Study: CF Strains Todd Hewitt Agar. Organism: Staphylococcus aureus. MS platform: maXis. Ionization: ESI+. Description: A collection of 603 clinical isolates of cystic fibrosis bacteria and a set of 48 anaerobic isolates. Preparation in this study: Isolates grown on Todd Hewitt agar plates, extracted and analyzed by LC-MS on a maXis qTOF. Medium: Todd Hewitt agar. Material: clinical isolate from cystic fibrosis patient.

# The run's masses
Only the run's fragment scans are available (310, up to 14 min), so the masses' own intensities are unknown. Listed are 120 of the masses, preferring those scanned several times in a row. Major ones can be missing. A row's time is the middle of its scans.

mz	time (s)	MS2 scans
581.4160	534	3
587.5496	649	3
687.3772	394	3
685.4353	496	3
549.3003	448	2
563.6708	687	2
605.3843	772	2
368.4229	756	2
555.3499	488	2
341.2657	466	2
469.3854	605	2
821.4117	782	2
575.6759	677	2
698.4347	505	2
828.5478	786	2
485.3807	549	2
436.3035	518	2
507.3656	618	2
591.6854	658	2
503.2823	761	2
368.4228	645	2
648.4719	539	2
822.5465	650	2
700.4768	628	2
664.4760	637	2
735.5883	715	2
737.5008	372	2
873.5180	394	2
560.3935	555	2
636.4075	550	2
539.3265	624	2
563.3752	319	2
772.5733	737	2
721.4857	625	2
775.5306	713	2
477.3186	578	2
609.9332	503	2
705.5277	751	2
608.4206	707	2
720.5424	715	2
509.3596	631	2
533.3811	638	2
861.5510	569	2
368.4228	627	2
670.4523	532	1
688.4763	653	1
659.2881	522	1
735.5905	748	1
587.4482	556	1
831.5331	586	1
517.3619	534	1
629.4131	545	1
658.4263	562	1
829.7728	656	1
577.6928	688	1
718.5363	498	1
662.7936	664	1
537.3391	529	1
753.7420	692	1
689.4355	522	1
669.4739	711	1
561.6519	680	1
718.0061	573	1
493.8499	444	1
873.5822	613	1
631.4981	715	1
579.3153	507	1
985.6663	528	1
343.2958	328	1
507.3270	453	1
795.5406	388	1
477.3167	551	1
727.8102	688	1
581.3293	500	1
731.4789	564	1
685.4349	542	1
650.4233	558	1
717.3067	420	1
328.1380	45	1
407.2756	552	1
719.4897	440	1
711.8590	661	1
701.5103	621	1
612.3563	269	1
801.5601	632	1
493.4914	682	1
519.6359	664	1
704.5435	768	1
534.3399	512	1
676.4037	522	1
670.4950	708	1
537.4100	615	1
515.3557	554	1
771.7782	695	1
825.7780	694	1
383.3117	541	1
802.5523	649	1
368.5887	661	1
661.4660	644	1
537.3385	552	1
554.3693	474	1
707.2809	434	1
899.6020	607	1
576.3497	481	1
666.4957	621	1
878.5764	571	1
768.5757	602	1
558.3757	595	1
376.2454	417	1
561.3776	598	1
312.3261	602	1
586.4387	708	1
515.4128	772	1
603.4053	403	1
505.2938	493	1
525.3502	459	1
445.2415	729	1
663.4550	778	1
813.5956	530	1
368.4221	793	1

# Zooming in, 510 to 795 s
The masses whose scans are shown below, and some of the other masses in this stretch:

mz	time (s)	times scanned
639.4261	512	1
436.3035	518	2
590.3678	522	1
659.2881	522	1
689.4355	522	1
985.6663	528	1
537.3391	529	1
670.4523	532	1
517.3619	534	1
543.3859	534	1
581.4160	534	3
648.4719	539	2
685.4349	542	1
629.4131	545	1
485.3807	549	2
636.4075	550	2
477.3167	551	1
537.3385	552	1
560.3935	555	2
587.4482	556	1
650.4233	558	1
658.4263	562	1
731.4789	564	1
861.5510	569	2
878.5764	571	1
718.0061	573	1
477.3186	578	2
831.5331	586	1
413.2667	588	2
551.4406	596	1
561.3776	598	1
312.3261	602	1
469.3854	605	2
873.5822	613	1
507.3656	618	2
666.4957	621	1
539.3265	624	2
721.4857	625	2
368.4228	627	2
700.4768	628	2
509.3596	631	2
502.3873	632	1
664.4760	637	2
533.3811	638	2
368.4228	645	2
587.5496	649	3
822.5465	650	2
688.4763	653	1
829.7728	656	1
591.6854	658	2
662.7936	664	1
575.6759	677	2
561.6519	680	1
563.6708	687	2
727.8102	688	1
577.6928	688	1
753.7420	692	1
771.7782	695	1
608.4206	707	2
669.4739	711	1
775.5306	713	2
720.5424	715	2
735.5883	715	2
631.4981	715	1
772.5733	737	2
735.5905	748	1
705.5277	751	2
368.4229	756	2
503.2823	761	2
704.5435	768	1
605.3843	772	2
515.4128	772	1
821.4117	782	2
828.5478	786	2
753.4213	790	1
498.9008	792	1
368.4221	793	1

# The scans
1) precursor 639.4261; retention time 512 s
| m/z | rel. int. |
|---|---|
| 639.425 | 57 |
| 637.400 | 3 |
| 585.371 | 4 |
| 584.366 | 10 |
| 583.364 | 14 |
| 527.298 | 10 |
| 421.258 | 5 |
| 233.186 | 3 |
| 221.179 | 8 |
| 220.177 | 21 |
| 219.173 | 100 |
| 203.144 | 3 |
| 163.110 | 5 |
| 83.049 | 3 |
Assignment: Tentative composition C39H59O7+. This ion alone may not settle the call. Estimated probability 0.70.
Annotated peaks:
  m/z 163.110 C11H15O+
  m/z 219.173 C15H23O+
  m/z 421.258 C24H37O6+
  m/z 527.298 C31H43O7+ (loss of C8H16)
  m/z 583.364 C35H51O7+ (loss of C4H8)
  m/z 639.425 C39H59O7+ (precursor)

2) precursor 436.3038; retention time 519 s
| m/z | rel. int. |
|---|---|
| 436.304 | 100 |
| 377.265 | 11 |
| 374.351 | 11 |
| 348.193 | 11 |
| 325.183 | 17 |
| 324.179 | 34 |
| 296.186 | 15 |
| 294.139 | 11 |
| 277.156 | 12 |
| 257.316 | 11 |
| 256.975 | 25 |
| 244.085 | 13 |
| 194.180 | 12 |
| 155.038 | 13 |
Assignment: Formula: undetermined. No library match.

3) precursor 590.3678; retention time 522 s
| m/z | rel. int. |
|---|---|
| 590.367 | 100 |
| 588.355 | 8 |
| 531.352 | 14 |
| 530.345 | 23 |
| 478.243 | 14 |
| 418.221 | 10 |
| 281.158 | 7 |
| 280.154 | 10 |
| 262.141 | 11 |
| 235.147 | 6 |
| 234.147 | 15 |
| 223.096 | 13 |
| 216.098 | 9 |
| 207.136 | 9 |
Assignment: Mass differences fit C2H4O2 to 530.345. Tentative formulas, best first: C33H52NO8+, score 0.48. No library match.

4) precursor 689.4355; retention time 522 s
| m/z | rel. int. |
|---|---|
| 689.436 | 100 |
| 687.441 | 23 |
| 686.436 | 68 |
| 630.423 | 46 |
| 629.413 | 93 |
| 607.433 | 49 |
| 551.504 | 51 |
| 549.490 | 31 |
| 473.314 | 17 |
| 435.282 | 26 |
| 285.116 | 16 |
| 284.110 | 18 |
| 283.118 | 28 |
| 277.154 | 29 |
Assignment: Tentative composition C34H57N8O7+. This spectrum alone may not be enough to confirm it. Estimated probability 0.59.
Annotated peaks:
  m/z 277.154 C15H21N2O3+
  m/z 629.413 C32H53N8O5+ (loss of C2H4O2)
  m/z 689.436 C34H57N8O7+ (precursor)

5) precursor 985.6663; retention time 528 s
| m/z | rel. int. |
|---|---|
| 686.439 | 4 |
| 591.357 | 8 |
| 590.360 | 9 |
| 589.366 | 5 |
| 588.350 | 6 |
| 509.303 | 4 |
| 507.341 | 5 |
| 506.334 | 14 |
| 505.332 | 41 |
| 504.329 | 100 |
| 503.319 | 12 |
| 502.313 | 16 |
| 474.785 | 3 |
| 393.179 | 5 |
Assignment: Tentative composition C54H94N2NaO12+. Estimated probability 0.65.

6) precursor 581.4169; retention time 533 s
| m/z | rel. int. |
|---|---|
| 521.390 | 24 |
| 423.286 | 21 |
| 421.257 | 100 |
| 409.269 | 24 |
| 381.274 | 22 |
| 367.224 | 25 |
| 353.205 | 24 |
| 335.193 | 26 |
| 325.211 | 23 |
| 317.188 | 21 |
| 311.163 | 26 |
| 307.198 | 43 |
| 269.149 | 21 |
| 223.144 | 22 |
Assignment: Tentative formulas, best first: C32H57N2O7+, score 0.16. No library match.

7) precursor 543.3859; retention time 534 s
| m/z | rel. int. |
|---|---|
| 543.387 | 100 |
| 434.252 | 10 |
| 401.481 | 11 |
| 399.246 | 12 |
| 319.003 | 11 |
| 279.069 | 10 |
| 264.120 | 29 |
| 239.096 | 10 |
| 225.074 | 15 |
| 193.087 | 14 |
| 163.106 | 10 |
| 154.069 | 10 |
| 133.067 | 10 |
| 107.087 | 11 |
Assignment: Formula: undetermined. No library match.

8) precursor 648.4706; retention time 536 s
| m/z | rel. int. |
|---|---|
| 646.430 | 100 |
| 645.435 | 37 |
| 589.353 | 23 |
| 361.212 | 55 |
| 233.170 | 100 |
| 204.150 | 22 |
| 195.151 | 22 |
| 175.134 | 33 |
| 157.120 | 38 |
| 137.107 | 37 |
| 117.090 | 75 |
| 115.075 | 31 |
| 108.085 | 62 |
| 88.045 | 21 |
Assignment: Small ions: 137.107 C8H13N2+. Formula: undetermined. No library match.

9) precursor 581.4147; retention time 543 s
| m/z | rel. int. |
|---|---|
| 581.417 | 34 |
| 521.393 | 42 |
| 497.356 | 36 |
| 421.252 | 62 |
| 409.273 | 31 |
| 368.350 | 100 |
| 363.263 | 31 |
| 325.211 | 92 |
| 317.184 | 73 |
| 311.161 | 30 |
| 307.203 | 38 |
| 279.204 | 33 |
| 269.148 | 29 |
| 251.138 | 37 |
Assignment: Mass differences fit C2H4O2 to 521.393. Formula: undetermined. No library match.

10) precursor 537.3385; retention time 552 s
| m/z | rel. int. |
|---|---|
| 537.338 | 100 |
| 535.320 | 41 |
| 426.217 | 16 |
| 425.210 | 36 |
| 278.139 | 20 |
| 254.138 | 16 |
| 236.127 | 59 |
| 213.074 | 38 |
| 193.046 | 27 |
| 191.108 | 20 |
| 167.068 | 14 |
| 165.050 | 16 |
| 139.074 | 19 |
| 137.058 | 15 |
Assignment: Formula: undetermined. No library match.

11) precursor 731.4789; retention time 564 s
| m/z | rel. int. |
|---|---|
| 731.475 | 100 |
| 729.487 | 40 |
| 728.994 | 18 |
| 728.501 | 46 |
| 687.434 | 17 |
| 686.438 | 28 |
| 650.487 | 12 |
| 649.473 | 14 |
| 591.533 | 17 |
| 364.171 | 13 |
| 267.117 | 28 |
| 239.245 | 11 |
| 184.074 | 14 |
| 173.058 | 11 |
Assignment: Formula: undetermined. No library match.

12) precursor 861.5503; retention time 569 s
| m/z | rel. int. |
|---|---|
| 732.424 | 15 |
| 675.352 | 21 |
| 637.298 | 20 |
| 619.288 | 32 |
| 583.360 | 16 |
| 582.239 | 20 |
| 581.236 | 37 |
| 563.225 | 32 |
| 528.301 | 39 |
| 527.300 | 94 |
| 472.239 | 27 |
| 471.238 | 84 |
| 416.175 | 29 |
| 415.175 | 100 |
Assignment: Tentative composition C45H82O13P+. This ion alone may not settle the call. Estimated probability 0.60.
Annotated peaks:
  m/z 527.300 C24H48O10P+
  m/z 563.225 C25H40O12P+
  m/z 581.236 C25H42O13P+
  m/z 583.360 C28H56O10P+
  m/z 619.288 C29H48O12P+
  m/z 637.298 C29H50O13P+
  m/z 675.352 C33H56O12P+ (loss of C12H26O)

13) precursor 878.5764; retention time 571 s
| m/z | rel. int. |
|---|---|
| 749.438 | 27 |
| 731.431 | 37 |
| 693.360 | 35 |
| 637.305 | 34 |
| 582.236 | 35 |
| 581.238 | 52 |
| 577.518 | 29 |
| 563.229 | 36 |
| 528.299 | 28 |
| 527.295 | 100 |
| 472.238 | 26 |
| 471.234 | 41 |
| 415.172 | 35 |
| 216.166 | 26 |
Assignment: Tentative composition C45H85NO13P+. A better scan would help confirm this. Estimated probability 0.79.
Annotated peaks:
  m/z 527.295 C24H48O10P+
  m/z 577.518 C37H69O4+
  m/z 581.238 C25H42O13P+
  m/z 693.360 C33H58O13P+ (loss of C12H27N)

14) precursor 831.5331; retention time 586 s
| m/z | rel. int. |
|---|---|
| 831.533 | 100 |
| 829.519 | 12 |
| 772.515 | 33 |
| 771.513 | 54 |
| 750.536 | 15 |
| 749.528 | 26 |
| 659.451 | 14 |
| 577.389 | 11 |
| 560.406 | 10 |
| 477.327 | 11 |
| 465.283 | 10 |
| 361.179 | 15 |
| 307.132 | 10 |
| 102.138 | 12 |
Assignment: Mass differences fit C2H4O2 to 771.513. Formula: undetermined. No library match.

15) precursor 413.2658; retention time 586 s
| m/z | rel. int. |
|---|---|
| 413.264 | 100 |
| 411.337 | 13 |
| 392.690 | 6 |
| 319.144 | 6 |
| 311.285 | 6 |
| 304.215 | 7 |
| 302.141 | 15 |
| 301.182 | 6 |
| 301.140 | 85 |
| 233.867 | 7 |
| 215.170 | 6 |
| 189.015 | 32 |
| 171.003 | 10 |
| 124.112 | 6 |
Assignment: Tentatively Diisooctyl phthalate, CC(C)CCCCCOC(=O)c1ccccc1C(=O)OCCCCCC(C)C or a related isomer (C24H38O4, [M+Na]+). Estimated probability 0.55. Likely class: Benzene and substituted derivatives.
Annotated peaks:
  m/z 189.015 C8H6NaO4+
  m/z 301.140 C16H22NaO4+ (loss of C8H16)
  m/z 413.264 C24H38NaO4+ (precursor)

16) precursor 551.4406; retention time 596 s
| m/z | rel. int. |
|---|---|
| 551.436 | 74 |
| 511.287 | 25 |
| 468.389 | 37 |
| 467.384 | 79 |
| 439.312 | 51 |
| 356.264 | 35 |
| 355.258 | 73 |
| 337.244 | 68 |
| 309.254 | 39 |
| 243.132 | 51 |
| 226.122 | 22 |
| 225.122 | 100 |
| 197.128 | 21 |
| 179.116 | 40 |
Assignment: Tentative formulas, best first: C32H59N2O5+, score 0.22. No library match.

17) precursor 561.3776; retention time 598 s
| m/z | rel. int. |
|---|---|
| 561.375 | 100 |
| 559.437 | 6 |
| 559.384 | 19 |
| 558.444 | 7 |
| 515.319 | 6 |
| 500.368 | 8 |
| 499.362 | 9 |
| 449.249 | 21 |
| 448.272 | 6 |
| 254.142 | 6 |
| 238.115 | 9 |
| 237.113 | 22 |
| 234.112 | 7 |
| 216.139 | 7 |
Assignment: Formula: undetermined. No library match.

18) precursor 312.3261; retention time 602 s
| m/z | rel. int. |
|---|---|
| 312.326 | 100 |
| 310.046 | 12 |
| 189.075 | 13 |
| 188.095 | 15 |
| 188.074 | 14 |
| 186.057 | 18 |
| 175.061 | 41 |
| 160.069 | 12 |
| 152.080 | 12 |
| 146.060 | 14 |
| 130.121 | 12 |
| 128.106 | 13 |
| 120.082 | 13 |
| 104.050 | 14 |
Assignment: Tentative composition C20H42NO+. A better scan would help confirm this.

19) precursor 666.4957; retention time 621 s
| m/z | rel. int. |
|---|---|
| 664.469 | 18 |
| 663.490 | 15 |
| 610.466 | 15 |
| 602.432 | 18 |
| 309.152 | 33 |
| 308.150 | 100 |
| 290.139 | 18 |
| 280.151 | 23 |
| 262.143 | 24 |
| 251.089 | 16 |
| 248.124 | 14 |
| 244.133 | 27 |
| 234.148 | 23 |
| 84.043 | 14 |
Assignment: Formula: undetermined. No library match.

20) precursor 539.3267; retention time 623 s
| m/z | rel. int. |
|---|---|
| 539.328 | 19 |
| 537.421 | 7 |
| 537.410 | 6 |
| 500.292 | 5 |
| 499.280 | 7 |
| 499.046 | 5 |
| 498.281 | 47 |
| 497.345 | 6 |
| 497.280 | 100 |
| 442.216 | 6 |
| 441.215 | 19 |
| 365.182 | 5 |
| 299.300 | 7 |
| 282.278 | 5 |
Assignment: Ion C31H49NaO4P+, likely [M+Na]+ of C31H49O4P; structure open. This ion alone may not settle the call. Estimated probability 0.88.
Annotated peaks:
  m/z 365.182 C18H31NaO4P+ (loss of C13H18)
  m/z 441.215 C24H35NaO4P+ (loss of C7H14)
  m/z 497.280 C28H43NaO4P+ (loss of C3H6)
  m/z 539.328 C31H49NaO4P+ (precursor)

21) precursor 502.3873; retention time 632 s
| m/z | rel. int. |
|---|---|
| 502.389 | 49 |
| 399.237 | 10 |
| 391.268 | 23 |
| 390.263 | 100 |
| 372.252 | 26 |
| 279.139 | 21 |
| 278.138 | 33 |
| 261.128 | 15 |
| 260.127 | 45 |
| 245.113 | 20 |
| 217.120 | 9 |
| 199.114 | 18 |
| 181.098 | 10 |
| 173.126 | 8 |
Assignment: Tentative composition C31H52NO4+. A better scan would help confirm this. Estimated probability 0.77.
Annotated peaks:
  m/z 217.120 C14H17O2+
  m/z 260.127 C15H18NO3+
  m/z 261.128 C19H17O+
  m/z 278.138 C15H20NO4+
  m/z 372.252 C23H34NO3+ (loss of C8H18O)
  m/z 390.263 C23H36NO4+ (loss of C8H16)
  m/z 502.389 C31H52NO4+ (precursor)

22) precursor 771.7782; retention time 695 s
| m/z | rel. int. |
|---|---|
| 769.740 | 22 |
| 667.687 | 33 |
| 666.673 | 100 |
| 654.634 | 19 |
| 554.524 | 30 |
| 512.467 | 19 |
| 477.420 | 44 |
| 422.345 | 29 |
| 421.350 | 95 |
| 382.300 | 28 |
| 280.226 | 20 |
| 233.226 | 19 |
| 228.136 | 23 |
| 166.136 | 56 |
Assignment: Formula: undetermined. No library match.

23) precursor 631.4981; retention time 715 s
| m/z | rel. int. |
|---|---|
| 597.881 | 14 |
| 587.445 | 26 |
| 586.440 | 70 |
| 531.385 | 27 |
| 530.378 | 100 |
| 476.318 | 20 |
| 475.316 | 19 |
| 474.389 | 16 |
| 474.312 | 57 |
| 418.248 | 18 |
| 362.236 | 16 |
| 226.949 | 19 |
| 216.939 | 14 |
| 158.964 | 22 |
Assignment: Mass differences fit C2H7N to 586.440. Formula: undetermined. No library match.

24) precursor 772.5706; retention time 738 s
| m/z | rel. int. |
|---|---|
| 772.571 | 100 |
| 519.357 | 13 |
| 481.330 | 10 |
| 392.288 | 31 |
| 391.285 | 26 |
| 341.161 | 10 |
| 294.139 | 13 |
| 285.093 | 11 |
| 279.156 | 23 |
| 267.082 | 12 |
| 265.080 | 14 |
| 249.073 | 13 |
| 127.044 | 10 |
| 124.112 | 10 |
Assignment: Small ions: 124.112 C8H14N+. Formula: undetermined. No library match.

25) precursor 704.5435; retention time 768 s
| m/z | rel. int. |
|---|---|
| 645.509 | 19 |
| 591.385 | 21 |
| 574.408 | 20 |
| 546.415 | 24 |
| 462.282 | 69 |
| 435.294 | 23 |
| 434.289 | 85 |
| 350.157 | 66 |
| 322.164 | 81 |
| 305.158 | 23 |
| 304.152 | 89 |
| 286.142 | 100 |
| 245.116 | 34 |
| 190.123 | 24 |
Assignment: Tentative formulas, best first: C42H74NO7+, score 0.54. Top candidate: [M+H]+ of C42H73NO7. Under C42H74NO7+: fragment formulas: 645.509 C40H69O6+, 574.408 C34H56NO6+, 546.415 C33H56NO5+, 462.282 C26H40NO6+, 434.289 C25H40NO5+, 350.157 C18H24NO6+, 322.164 C17H24NO5+, 304.152 C17H22NO4+, 286.142 C17H20NO3+, 245.116 C15H17O3+, 190.123 C12H16NO+. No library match.

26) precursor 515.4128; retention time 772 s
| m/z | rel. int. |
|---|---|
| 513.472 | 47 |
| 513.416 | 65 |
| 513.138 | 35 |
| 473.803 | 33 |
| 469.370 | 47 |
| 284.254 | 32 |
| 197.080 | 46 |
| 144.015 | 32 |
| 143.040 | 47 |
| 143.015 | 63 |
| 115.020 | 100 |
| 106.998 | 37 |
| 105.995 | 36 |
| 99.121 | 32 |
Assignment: Tentative composition C30H59O4S+.

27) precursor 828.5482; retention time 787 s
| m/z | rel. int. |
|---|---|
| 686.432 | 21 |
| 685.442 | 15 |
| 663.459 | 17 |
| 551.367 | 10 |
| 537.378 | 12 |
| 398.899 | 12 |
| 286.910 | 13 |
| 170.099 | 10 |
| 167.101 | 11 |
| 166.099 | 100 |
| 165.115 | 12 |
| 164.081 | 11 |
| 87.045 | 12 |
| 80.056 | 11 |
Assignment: Small ions: 87.045 C4H7O2+. Formula: undetermined. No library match.

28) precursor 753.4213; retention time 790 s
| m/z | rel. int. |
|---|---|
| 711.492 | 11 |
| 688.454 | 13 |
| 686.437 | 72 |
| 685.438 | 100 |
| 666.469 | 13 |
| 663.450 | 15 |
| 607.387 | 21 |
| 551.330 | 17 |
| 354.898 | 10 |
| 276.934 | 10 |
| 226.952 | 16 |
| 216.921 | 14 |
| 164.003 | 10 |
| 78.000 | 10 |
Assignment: Formula: undetermined. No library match.

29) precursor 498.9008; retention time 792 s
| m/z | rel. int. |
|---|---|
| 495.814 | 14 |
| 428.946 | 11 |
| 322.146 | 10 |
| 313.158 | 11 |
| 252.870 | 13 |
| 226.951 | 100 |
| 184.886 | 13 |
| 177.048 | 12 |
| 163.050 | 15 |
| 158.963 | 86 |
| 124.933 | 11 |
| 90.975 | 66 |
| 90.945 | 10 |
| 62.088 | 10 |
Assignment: Reads as salt cluster ion. A better scan would help confirm this. Estimated probability 0.78.

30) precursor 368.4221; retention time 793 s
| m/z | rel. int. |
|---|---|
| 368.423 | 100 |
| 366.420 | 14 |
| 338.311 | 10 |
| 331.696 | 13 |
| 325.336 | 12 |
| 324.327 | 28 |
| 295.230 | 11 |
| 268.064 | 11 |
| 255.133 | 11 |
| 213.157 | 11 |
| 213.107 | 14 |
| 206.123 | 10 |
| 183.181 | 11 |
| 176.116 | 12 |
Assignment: Tentative composition C25H54N+. A better scan would help confirm this. Much of the strong signal is not assigned to this ion.

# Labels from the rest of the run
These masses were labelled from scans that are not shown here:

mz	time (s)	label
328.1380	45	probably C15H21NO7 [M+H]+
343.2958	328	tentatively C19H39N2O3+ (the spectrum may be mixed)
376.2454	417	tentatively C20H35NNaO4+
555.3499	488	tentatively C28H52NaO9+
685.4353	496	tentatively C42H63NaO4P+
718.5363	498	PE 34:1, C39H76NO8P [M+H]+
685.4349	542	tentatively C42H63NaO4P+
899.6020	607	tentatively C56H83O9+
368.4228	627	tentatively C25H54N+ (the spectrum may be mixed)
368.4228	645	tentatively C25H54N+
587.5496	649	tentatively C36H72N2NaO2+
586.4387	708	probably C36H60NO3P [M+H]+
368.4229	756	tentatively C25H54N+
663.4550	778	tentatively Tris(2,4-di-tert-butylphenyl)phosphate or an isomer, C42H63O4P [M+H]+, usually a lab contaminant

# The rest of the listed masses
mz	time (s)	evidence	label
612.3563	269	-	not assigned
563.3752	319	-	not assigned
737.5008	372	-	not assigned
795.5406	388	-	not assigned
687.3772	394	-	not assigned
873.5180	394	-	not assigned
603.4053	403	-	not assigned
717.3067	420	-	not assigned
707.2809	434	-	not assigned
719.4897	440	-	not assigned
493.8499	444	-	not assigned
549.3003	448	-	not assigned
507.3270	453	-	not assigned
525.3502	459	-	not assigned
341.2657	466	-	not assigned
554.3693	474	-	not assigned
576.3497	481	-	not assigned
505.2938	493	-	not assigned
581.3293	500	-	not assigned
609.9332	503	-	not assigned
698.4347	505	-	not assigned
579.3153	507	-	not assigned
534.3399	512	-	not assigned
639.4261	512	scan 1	tentatively C39H59O7+
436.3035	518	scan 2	not assigned
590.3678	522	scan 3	not assigned
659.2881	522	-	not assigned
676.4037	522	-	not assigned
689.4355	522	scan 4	tentatively C34H57N8O7+
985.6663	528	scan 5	tentatively C54H94N2NaO12+
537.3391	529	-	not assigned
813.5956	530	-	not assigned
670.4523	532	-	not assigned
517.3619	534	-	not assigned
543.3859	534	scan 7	not assigned
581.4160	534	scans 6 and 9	not assigned
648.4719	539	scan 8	not assigned
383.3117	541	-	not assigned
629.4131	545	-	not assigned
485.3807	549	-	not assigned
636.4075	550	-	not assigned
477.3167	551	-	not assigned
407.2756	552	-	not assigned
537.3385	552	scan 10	not assigned
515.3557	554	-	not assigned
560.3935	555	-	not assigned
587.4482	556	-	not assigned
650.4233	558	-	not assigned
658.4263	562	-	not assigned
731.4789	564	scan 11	not assigned
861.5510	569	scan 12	tentatively C45H82O13P+
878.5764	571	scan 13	tentatively C45H85NO13P+
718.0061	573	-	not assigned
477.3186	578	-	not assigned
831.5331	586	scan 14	not assigned
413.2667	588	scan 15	tentatively Diisooctyl phthalate or an isomer, C24H38O4 [M+Na]+, usually a lab contaminant
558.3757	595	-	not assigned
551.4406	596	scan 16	not assigned
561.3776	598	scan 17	not assigned
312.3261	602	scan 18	tentatively C20H42NO+
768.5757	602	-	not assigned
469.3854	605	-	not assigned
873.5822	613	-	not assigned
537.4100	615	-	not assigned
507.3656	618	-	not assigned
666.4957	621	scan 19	not assigned
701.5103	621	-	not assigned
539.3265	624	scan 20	probably C31H49O4P [M+Na]+
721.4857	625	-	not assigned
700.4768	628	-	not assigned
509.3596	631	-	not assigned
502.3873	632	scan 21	tentatively C31H52NO4+
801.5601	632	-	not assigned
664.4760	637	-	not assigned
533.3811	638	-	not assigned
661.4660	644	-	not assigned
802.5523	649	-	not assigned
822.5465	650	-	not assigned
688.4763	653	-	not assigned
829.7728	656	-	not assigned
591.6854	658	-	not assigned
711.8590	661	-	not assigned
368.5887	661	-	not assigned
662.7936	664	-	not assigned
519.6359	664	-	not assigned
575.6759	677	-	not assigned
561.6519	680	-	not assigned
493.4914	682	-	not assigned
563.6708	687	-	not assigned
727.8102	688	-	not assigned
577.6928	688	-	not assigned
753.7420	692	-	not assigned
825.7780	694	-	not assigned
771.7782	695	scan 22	not assigned
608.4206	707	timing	probably [M+Na]+ of the molecule that gives 586.4387 (C36H60NO3P)
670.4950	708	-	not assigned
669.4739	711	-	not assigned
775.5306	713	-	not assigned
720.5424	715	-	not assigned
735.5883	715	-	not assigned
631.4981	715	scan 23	not assigned
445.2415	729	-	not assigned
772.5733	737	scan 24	not assigned
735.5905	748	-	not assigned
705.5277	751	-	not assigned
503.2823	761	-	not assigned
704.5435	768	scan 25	not assigned
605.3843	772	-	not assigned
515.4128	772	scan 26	tentatively C30H59O4S+
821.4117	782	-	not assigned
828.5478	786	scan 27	not assigned
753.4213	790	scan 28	not assigned
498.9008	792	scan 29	probably a salt cluster ion
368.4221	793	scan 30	tentatively C25H54N+ (the spectrum may be mixed)

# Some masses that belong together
- At 708 s, 2 masses probably come from one molecule, C36H60NO3P: 586.4387 [M+H]+ and 608.4206 [M+Na]+.